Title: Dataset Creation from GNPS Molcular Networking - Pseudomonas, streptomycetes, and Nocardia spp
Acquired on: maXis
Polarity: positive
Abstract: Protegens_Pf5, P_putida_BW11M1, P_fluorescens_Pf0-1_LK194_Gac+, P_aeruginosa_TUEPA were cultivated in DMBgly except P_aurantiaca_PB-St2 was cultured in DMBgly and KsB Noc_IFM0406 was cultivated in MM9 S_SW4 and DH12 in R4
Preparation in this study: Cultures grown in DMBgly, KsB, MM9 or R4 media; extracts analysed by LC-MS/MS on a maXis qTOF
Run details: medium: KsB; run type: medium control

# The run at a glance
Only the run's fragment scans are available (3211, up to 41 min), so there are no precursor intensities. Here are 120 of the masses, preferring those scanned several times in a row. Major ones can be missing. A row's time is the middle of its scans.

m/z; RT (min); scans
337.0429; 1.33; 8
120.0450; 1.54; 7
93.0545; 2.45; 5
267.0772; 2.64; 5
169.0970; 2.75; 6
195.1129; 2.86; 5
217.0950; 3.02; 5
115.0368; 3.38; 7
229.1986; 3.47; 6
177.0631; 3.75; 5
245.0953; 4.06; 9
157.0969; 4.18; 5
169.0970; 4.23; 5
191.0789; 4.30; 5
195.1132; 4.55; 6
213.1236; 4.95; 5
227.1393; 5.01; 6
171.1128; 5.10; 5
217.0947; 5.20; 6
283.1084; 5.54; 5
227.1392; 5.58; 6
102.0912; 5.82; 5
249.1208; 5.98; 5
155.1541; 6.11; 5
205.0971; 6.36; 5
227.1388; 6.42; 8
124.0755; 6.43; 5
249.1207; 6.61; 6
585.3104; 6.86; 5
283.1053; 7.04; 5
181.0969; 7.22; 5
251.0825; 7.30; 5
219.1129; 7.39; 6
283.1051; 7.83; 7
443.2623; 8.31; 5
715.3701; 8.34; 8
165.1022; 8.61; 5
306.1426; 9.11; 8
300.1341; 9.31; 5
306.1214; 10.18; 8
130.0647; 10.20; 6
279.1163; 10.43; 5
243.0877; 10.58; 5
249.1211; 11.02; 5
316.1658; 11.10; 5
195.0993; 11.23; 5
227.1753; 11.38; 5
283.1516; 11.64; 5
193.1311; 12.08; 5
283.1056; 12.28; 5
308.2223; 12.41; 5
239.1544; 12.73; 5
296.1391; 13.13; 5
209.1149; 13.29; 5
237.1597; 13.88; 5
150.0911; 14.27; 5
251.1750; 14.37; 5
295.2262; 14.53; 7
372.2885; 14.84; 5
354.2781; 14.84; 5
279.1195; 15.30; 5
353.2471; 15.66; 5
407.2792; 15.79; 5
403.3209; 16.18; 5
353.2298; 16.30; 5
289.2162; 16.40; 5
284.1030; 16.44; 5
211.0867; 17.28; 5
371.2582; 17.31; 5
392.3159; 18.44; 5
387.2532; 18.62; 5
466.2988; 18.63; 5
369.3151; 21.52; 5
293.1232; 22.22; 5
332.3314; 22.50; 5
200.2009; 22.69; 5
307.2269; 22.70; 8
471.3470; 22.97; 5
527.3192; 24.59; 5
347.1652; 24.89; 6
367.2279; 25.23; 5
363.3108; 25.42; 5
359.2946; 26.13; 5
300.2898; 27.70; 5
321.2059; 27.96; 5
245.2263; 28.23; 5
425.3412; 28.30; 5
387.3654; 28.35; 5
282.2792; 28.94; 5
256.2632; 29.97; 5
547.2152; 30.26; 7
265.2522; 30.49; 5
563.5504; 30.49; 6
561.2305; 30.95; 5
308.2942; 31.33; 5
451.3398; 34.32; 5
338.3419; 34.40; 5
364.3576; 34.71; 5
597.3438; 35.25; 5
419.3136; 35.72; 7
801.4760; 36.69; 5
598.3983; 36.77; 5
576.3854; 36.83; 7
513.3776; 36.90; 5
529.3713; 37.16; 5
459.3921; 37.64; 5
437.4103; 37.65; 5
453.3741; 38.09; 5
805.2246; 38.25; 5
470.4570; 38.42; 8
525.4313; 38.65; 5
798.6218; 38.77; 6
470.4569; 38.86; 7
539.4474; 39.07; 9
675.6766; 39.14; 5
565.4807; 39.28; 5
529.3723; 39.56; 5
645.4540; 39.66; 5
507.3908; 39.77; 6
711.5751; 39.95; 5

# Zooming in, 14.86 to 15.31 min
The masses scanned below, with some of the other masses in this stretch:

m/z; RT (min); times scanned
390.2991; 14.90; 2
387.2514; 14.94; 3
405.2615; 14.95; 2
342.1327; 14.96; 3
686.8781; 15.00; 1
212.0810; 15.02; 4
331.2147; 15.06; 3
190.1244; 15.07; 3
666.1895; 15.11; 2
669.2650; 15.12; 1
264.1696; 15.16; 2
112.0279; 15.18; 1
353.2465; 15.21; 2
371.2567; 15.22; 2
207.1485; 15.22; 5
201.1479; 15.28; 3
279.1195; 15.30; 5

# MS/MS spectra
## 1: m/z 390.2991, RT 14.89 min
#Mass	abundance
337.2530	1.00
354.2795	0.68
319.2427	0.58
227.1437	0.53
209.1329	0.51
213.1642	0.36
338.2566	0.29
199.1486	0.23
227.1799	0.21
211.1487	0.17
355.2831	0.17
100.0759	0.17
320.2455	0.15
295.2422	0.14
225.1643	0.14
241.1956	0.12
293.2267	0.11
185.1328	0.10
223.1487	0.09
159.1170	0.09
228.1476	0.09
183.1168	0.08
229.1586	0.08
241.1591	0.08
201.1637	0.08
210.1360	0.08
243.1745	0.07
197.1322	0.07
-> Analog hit: glycocholic acid | CC(CCC(=O)NCC(=O)O)C1CCC2C3C(O)CC4CC(O)CCC4(C)C3CC(O)C12C | [M+H-H2O]+ | delta -58.0055 | -C2H2O2. That gives C24H40NO3+. The link is tentative.
Peak formulas, by exact mass:
100.0759: C5H10NO+
159.1170: C12H15+
183.1168: C14H15+
185.1328: C14H17+
197.1322: C15H17+
199.1486: C15H19+
201.1637: C15H21+
209.1329: C16H17+
211.1487: C16H19+
213.1642: C16H21+
227.1799: C17H23+
229.1586: C16H21O+
241.1956: C18H25+
243.1745: C17H23O+
293.2267: C22H29+
295.2422: C22H31+
319.2427: C24H31+
337.2530: C24H33O+ (loss of 2 H2O + NH3)
354.2795: C24H36NO+ (loss of 2 H2O)

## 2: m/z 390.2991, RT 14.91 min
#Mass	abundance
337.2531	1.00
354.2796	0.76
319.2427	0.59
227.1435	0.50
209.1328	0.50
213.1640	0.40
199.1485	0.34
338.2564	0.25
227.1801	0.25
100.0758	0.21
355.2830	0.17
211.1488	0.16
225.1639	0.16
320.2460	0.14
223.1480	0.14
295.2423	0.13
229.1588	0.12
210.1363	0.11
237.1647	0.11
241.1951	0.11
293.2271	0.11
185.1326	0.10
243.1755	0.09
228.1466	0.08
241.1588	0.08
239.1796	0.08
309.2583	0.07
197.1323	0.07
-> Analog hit: glycocholic acid | CC(CCC(=O)NCC(=O)O)C1CCC2C3C(O)CC4CC(O)CCC4(C)C3CC(O)C12C | [M+H-H2O]+ | delta -58.0055 | -C2H2O2. That gives C24H40NO3+. The link is tentative.
Peak formulas, by exact mass:
100.0758: C5H10NO+
185.1326: C14H17+
197.1323: C15H17+
199.1485: C15H19+
209.1328: C16H17+
211.1488: C16H19+
213.1640: C16H21+
227.1801: C17H23+
229.1588: C16H21O+
241.1951: C18H25+
243.1755: C17H23O+
293.2271: C22H29+
295.2423: C22H31+
309.2583: C23H33+
319.2427: C24H31+
337.2531: C24H33O+ (loss of 2 H2O + NH3)
354.2796: C24H36NO+ (loss of 2 H2O)

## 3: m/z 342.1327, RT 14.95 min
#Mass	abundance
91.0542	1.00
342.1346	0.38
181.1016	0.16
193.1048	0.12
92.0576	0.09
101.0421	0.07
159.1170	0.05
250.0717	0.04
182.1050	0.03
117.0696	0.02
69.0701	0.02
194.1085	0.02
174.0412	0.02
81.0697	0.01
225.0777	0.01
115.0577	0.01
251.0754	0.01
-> Formula C19H19NO5 ([M+H]+), rings plus double bonds: 11. No structure assigned.
Peak formulas, by exact mass:
91.0542: C7H7+
159.1170: C12H15+
181.1016: C14H13+
250.0717: C12H12NO5+ (loss of C7H8)
342.1346: C19H20NO5+ (precursor)

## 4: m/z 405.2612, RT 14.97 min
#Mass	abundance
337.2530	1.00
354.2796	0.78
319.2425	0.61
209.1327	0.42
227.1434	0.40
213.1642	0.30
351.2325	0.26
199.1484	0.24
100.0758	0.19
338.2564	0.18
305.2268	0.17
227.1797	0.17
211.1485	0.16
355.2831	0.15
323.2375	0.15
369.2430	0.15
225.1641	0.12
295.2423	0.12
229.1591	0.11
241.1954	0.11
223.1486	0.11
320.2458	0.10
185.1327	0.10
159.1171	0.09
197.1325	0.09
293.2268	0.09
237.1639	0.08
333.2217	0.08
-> Low-mass fragments fit 159.1171 C12H15+, 100.0758 C5H10NO+. No confident formula. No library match.

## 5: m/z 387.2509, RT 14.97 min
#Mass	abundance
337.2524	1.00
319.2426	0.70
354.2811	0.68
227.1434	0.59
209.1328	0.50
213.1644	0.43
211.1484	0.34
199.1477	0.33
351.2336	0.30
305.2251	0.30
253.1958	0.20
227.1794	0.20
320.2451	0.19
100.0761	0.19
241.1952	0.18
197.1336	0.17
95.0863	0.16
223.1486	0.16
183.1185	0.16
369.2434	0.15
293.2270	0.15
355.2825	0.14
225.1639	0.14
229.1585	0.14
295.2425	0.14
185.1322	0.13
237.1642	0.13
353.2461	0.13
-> Low-mass fragments fit 100.0761 C5H10NO+, 95.0863 C7H11+. No confident formula. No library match.

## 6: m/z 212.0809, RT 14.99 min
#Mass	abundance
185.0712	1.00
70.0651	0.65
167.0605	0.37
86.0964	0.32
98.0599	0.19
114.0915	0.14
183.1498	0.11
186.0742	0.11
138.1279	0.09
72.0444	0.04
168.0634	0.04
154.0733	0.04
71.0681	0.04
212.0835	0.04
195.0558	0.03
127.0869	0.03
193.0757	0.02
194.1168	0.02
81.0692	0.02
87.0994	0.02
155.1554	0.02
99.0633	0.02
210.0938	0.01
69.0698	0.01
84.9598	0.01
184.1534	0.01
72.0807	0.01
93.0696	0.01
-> Best ion formula, uncertain: C12H10N3O+. This spectrum alone may not be enough to confirm it.

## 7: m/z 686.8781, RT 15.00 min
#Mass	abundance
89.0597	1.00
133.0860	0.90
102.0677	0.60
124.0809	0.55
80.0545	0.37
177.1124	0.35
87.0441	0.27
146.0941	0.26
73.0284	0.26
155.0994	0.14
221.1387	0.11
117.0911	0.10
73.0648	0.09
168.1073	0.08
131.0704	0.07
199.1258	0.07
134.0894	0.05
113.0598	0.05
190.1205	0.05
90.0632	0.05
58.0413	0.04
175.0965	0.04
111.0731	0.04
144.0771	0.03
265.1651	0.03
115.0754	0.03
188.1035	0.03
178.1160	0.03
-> Low-mass fragments fit 133.0860 C6H13O3+, 131.0704 C6H11O3+, 117.0911 C6H13O2+, 89.0597 C4H9O2+, 87.0441 C4H7O2+, 73.0284 C3H5O2+. Possible markers: 133.0860 (polyethylene glycol unit), 89.0597 (polyethylene glycol unit). No confident formula. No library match.

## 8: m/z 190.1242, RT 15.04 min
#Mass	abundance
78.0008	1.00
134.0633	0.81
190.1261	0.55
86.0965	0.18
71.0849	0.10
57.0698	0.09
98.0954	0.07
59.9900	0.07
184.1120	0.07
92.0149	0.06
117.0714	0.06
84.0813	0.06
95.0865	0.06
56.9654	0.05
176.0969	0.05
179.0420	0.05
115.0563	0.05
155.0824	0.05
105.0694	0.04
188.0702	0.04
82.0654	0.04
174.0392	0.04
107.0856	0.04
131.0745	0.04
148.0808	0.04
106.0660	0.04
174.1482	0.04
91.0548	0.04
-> Low-mass fragments fit 95.0865 C7H11+, 86.0965 C5H12N+, 84.0813 C5H10N+, 57.0698 C4H9+. Possible markers: 86.0965 (leucine or isoleucine immonium). No confident formula. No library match.

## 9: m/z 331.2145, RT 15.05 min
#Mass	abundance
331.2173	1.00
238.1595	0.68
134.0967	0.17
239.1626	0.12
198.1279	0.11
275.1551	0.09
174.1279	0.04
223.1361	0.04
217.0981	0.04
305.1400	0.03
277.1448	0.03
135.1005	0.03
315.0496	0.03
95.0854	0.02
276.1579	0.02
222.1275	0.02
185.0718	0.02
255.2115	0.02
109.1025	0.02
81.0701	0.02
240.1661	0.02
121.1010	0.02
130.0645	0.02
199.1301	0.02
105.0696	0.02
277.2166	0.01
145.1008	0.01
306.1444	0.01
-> Ion C23H27N2+, likely [M+H]+ of C23H26N2; structure open.
Peak formulas, by exact mass:
134.0967: C9H12N+
174.1279: C12H16N+
198.1279: C14H16N+
238.1595: C17H20N+ (loss of C6H7N)
275.1551: C19H19N2+ (loss of C4H8)
331.2173: C23H27N2+ (precursor)

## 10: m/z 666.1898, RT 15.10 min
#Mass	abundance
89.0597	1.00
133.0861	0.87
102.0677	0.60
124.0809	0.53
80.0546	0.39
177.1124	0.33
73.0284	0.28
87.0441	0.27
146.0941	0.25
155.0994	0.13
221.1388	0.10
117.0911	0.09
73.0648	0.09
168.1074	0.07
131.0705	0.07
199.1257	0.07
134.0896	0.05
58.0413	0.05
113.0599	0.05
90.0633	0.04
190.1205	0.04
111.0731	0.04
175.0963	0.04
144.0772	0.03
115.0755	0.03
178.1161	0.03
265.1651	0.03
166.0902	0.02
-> Low-mass fragments fit 133.0861 C6H13O3+, 131.0705 C6H11O3+, 117.0911 C6H13O2+, 89.0597 C4H9O2+, 87.0441 C4H7O2+, 73.0284 C3H5O2+. Possible markers: 133.0861 (polyethylene glycol unit), 89.0597 (polyethylene glycol unit). No confident formula. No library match.

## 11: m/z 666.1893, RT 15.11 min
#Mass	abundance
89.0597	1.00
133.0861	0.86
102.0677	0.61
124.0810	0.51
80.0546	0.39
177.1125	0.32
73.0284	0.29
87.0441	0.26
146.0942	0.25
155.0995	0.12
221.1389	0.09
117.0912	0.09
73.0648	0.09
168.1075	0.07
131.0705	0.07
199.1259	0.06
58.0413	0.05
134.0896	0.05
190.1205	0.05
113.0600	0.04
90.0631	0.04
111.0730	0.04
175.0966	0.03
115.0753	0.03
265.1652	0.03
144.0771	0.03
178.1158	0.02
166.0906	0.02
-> Low-mass fragments fit 133.0861 C6H13O3+, 131.0705 C6H11O3+, 117.0912 C6H13O2+, 89.0597 C4H9O2+, 87.0441 C4H7O2+, 73.0648 C4H9O+, 73.0284 C3H5O2+. Possible markers: 133.0861 (polyethylene glycol unit), 89.0597 (polyethylene glycol unit). No confident formula. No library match.

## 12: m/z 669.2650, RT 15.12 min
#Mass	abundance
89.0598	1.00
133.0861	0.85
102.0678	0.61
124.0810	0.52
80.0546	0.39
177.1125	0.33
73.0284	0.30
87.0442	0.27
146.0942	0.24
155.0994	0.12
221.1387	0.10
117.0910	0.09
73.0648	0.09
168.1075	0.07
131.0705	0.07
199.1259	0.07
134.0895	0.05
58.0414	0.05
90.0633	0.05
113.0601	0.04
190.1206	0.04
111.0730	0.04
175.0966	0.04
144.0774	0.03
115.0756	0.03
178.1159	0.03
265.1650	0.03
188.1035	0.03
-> Low-mass fragments fit 133.0861 C6H13O3+, 131.0705 C6H11O3+, 89.0598 C4H9O2+, 87.0442 C4H7O2+, 73.0648 C4H9O+, 73.0284 C3H5O2+. Possible markers: 133.0861 (polyethylene glycol unit), 89.0598 (polyethylene glycol unit). No confident formula. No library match.

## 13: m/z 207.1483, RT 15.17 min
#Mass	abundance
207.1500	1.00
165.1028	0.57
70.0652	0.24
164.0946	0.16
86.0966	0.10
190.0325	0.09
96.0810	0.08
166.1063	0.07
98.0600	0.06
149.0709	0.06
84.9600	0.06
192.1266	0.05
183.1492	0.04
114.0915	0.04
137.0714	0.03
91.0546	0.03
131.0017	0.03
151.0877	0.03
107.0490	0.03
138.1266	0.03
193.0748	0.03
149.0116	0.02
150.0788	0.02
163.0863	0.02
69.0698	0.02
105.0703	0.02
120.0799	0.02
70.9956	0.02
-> Best ion formula, uncertain: C12H19N2O+.
Peak formulas, by exact mass:
70.0652: C4H8N+
86.0966: C5H12N+
91.0546: C7H7+
96.0810: C6H10N+
98.0600: C5H8NO+
107.0490: C7H7O+
114.0915: C6H12NO+ (loss of C6H7N)
137.0714: C7H9N2O+ (loss of C5H10)
149.0709: C8H9N2O+ (loss of C4H10)
151.0877: C8H11N2O+ (loss of C4H8)
164.0946: C9H12N2O+•
165.1028: C9H13N2O+ (loss of C3H6)
207.1500: C12H19N2O+ (precursor)
Possible structures for C12H18N2O [M+H]+ (probability):
6-[(E)-but-2-en-2-yl]-3-(2-methylpropyl)-1H-pyrazin-2-one, CC=C(C)c1cnc(CC(C)C)c(=O)[nH]1: 0.11
other: 0.89

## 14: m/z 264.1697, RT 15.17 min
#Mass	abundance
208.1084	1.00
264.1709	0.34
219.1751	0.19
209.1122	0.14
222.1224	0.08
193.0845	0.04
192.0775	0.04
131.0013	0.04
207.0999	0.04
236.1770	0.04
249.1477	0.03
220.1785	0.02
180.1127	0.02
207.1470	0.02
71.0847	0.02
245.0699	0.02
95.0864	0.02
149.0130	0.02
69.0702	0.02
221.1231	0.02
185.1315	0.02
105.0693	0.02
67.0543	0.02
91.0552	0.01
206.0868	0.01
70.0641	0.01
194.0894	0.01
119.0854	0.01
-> Losses from the precursor: C4H8 to 208.1084. Candidate ion formulas, none certain: C14H22N3O2+ 0.11. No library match.

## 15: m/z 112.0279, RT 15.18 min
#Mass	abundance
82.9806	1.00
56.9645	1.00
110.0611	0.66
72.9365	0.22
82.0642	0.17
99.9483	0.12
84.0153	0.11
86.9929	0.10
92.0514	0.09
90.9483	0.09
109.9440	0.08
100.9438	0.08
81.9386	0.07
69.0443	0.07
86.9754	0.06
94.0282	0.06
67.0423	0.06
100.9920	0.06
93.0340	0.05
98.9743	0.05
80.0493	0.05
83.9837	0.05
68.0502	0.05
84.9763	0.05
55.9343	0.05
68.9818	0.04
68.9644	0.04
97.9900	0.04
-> No confident formula. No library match.

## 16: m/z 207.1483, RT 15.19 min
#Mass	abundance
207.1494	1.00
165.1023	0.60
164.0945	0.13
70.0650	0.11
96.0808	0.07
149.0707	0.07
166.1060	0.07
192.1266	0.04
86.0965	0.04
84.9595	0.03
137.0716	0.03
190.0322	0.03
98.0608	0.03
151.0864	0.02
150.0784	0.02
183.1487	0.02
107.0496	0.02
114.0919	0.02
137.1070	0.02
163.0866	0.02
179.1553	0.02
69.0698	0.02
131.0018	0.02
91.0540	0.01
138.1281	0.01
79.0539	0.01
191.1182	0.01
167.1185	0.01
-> Best ion formula, uncertain: C12H19N2O+.
Peak formulas, by exact mass:
70.0650: C4H8N+
86.0965: C5H12N+
96.0808: C6H10N+
98.0608: C5H8NO+
137.0716: C7H9N2O+ (loss of C5H10)
149.0707: C8H9N2O+ (loss of C4H10)
164.0945: C9H12N2O+•
165.1023: C9H13N2O+ (loss of C3H6)
207.1494: C12H19N2O+ (precursor)
Possible structures for C12H18N2O [M+H]+ (probability):
6-[(E)-but-2-en-2-yl]-3-(2-methylpropyl)-1H-pyrazin-2-one, CC=C(C)c1cnc(CC(C)C)c(=O)[nH]1: 0.11
other: 0.89

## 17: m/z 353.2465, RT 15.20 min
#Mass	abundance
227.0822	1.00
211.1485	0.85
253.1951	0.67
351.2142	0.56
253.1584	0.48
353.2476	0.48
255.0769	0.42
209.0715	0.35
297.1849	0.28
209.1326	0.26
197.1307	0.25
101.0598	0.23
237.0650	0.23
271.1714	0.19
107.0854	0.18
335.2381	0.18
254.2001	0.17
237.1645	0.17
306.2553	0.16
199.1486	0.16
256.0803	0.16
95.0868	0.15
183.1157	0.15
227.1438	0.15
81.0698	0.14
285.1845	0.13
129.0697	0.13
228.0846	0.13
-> Best ion formula, uncertain: C24H33O2+. Another ion of the same compound would help confirm this.
Peak formulas, by exact mass:
81.0698: C6H9+
101.0598: C5H9O2+
107.0854: C8H11+
129.0697: C10H9+
199.1486: C15H19+
209.1326: C16H17+
211.1485: C16H19+
227.1438: C16H19O+
237.1645: C18H21+
253.1584: C18H21O+
253.1951: C19H25+
285.1845: C19H25O2+ (loss of C5H8)
297.1849: C20H25O2+ (loss of C4H8)
335.2381: C24H31O+ (loss of H2O)
353.2476: C24H33O2+ (precursor)

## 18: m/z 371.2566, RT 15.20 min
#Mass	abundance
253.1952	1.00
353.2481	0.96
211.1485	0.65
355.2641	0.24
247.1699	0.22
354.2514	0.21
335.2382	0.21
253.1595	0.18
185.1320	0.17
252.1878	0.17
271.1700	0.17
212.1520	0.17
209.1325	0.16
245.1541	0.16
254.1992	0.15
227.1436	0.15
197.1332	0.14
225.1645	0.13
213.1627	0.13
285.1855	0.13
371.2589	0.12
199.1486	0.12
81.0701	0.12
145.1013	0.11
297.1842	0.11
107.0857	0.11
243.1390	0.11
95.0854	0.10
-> The ion is C24H35O3+. Class: Steroids and steroid derivatives.
Peak formulas, by exact mass:
81.0701: C6H9+
95.0854: C7H11+
107.0857: C8H11+
145.1013: C11H13+
185.1320: C14H17+
197.1332: C15H17+
199.1486: C15H19+
209.1325: C16H17+
211.1485: C16H19+
225.1645: C17H21+
227.1436: C16H19O+
243.1390: C16H19O2+
245.1541: C16H21O2+
247.1699: C16H23O2+
252.1878: C19H24+•
253.1595: C18H21O+
253.1952: C19H25+
271.1700: C18H23O2+
285.1855: C19H25O2+ (loss of C5H10O)
297.1842: C20H25O2+ (loss of C4H10O)
335.2382: C24H31O+ (loss of 2 H2O)
353.2481: C24H33O2+ (loss of H2O)
371.2589: C24H35O3+ (precursor)

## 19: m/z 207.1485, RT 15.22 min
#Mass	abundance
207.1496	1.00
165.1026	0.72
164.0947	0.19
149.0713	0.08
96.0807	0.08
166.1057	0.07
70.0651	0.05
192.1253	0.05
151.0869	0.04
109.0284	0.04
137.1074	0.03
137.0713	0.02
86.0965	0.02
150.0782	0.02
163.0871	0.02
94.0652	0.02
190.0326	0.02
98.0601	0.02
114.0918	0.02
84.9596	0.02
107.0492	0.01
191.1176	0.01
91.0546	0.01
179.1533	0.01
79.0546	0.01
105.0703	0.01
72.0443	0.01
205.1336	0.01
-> Best ion formula, uncertain: C12H19N2O+.
Peak formulas, by exact mass:
70.0651: C4H8N+
96.0807: C6H10N+
137.1074: C8H13N2+ (loss of C4H6O)
149.0713: C8H9N2O+ (loss of C4H10)
151.0869: C8H11N2O+ (loss of C4H8)
164.0947: C9H12N2O+•
165.1026: C9H13N2O+ (loss of C3H6)
207.1496: C12H19N2O+ (precursor)
Possible structures for C12H18N2O [M+H]+ (probability):
6-[(E)-but-2-en-2-yl]-3-(2-methylpropyl)-1H-pyrazin-2-one, CC=C(C)c1cnc(CC(C)C)c(=O)[nH]1: 0.11
other: 0.89

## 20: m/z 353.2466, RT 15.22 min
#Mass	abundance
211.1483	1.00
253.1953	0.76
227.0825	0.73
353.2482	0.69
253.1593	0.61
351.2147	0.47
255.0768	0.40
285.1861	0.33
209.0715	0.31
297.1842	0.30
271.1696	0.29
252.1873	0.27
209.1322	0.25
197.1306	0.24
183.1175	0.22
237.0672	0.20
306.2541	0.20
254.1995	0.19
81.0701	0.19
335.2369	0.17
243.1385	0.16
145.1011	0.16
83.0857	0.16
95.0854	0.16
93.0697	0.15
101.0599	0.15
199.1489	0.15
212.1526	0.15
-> Best ion formula, uncertain: C24H33O2+. Another ion of the same compound would help confirm this.
Peak formulas, by exact mass:
81.0701: C6H9+
83.0857: C6H11+
93.0697: C7H9+
95.0854: C7H11+
101.0599: C5H9O2+
145.1011: C11H13+
183.1175: C14H15+
199.1489: C15H19+
209.1322: C16H17+
211.1483: C16H19+
243.1385: C16H19O2+
252.1873: C19H24+•
253.1593: C18H21O+
253.1953: C19H25+
271.1696: C18H23O2+ (loss of C6H10)
285.1861: C19H25O2+ (loss of C5H8)
297.1842: C20H25O2+ (loss of C4H8)
335.2369: C24H31O+ (loss of H2O)
353.2482: C24H33O2+ (precursor)

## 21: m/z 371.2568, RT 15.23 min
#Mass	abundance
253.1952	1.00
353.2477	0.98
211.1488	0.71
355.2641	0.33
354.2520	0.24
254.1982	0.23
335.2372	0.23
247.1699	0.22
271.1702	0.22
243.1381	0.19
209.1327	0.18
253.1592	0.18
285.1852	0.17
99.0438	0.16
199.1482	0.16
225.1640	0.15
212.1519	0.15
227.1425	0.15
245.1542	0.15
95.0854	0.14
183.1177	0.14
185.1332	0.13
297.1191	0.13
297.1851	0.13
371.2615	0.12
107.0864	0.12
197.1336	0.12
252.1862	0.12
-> The ion is C24H35O3+. Class: Steroids and steroid derivatives.
Peak formulas, by exact mass:
95.0854: C7H11+
99.0438: C5H7O2+
107.0864: C8H11+
183.1177: C14H15+
185.1332: C14H17+
197.1336: C15H17+
199.1482: C15H19+
209.1327: C16H17+
211.1488: C16H19+
225.1640: C17H21+
227.1425: C16H19O+
243.1381: C16H19O2+
245.1542: C16H21O2+
247.1699: C16H23O2+
253.1592: C18H21O+
253.1952: C19H25+
271.1702: C18H23O2+
285.1852: C19H25O2+ (loss of C5H10O)
297.1851: C20H25O2+ (loss of C4H10O)
335.2372: C24H31O+ (loss of 2 H2O)
353.2477: C24H33O2+ (loss of H2O)
371.2615: C24H35O3+ (precursor)

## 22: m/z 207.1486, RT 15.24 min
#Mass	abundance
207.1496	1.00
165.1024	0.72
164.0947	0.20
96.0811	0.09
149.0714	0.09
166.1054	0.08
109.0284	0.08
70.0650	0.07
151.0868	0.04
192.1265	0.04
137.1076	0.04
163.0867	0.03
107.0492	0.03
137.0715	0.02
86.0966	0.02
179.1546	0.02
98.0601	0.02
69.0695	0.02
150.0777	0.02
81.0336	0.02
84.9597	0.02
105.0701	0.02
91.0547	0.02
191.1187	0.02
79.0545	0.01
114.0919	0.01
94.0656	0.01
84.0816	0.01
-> Best ion formula, uncertain: C12H19N2O+.
Peak formulas, by exact mass:
70.0650: C4H8N+
96.0811: C6H10N+
137.1076: C8H13N2+ (loss of C4H6O)
149.0714: C8H9N2O+ (loss of C4H10)
151.0868: C8H11N2O+ (loss of C4H8)
164.0947: C9H12N2O+•
165.1024: C9H13N2O+ (loss of C3H6)
207.1496: C12H19N2O+ (precursor)
Possible structures for C12H18N2O [M+H]+ (probability):
6-[(E)-but-2-en-2-yl]-3-(2-methylpropyl)-1H-pyrazin-2-one, CC=C(C)c1cnc(CC(C)C)c(=O)[nH]1: 0.11
other: 0.89

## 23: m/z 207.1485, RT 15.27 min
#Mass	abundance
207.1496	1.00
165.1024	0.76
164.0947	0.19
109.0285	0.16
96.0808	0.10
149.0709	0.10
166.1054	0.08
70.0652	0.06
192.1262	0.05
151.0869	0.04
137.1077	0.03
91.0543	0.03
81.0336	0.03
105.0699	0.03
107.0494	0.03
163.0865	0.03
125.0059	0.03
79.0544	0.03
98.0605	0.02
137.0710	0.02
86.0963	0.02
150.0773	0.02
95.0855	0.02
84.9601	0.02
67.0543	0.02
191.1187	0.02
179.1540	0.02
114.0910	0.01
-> Best ion formula, uncertain: C12H19N2O+.
Peak formulas, by exact mass:
70.0652: C4H8N+
81.0336: C5H5O+
91.0543: C7H7+
96.0808: C6H10N+
137.1077: C8H13N2+ (loss of C4H6O)
149.0709: C8H9N2O+ (loss of C4H10)
151.0869: C8H11N2O+ (loss of C4H8)
164.0947: C9H12N2O+•
165.1024: C9H13N2O+ (loss of C3H6)
207.1496: C12H19N2O+ (precursor)
Possible structures for C12H18N2O [M+H]+ (probability):
6-[(E)-but-2-en-2-yl]-3-(2-methylpropyl)-1H-pyrazin-2-one, CC=C(C)c1cnc(CC(C)C)c(=O)[nH]1: 0.11
other: 0.89

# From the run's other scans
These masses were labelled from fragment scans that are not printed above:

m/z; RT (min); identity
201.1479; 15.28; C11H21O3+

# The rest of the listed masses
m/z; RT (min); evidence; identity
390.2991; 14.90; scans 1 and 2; C24H40NO3+
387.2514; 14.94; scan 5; no label
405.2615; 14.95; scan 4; no label
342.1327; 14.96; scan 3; probably C19H19NO5 [M+H]+
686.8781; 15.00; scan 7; no label
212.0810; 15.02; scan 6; tentatively C12H10N3O+
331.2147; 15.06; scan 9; probably C23H26N2 [M+H]+
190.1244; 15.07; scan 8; no label
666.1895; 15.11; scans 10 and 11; no label
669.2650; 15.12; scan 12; no label
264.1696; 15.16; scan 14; no label
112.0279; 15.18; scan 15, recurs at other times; no label (perhaps background, or a peak's tail)
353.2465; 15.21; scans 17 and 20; tentatively C24H33O2+
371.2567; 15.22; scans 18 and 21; C24H35O3+
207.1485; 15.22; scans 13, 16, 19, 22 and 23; tentatively C12H19N2O+
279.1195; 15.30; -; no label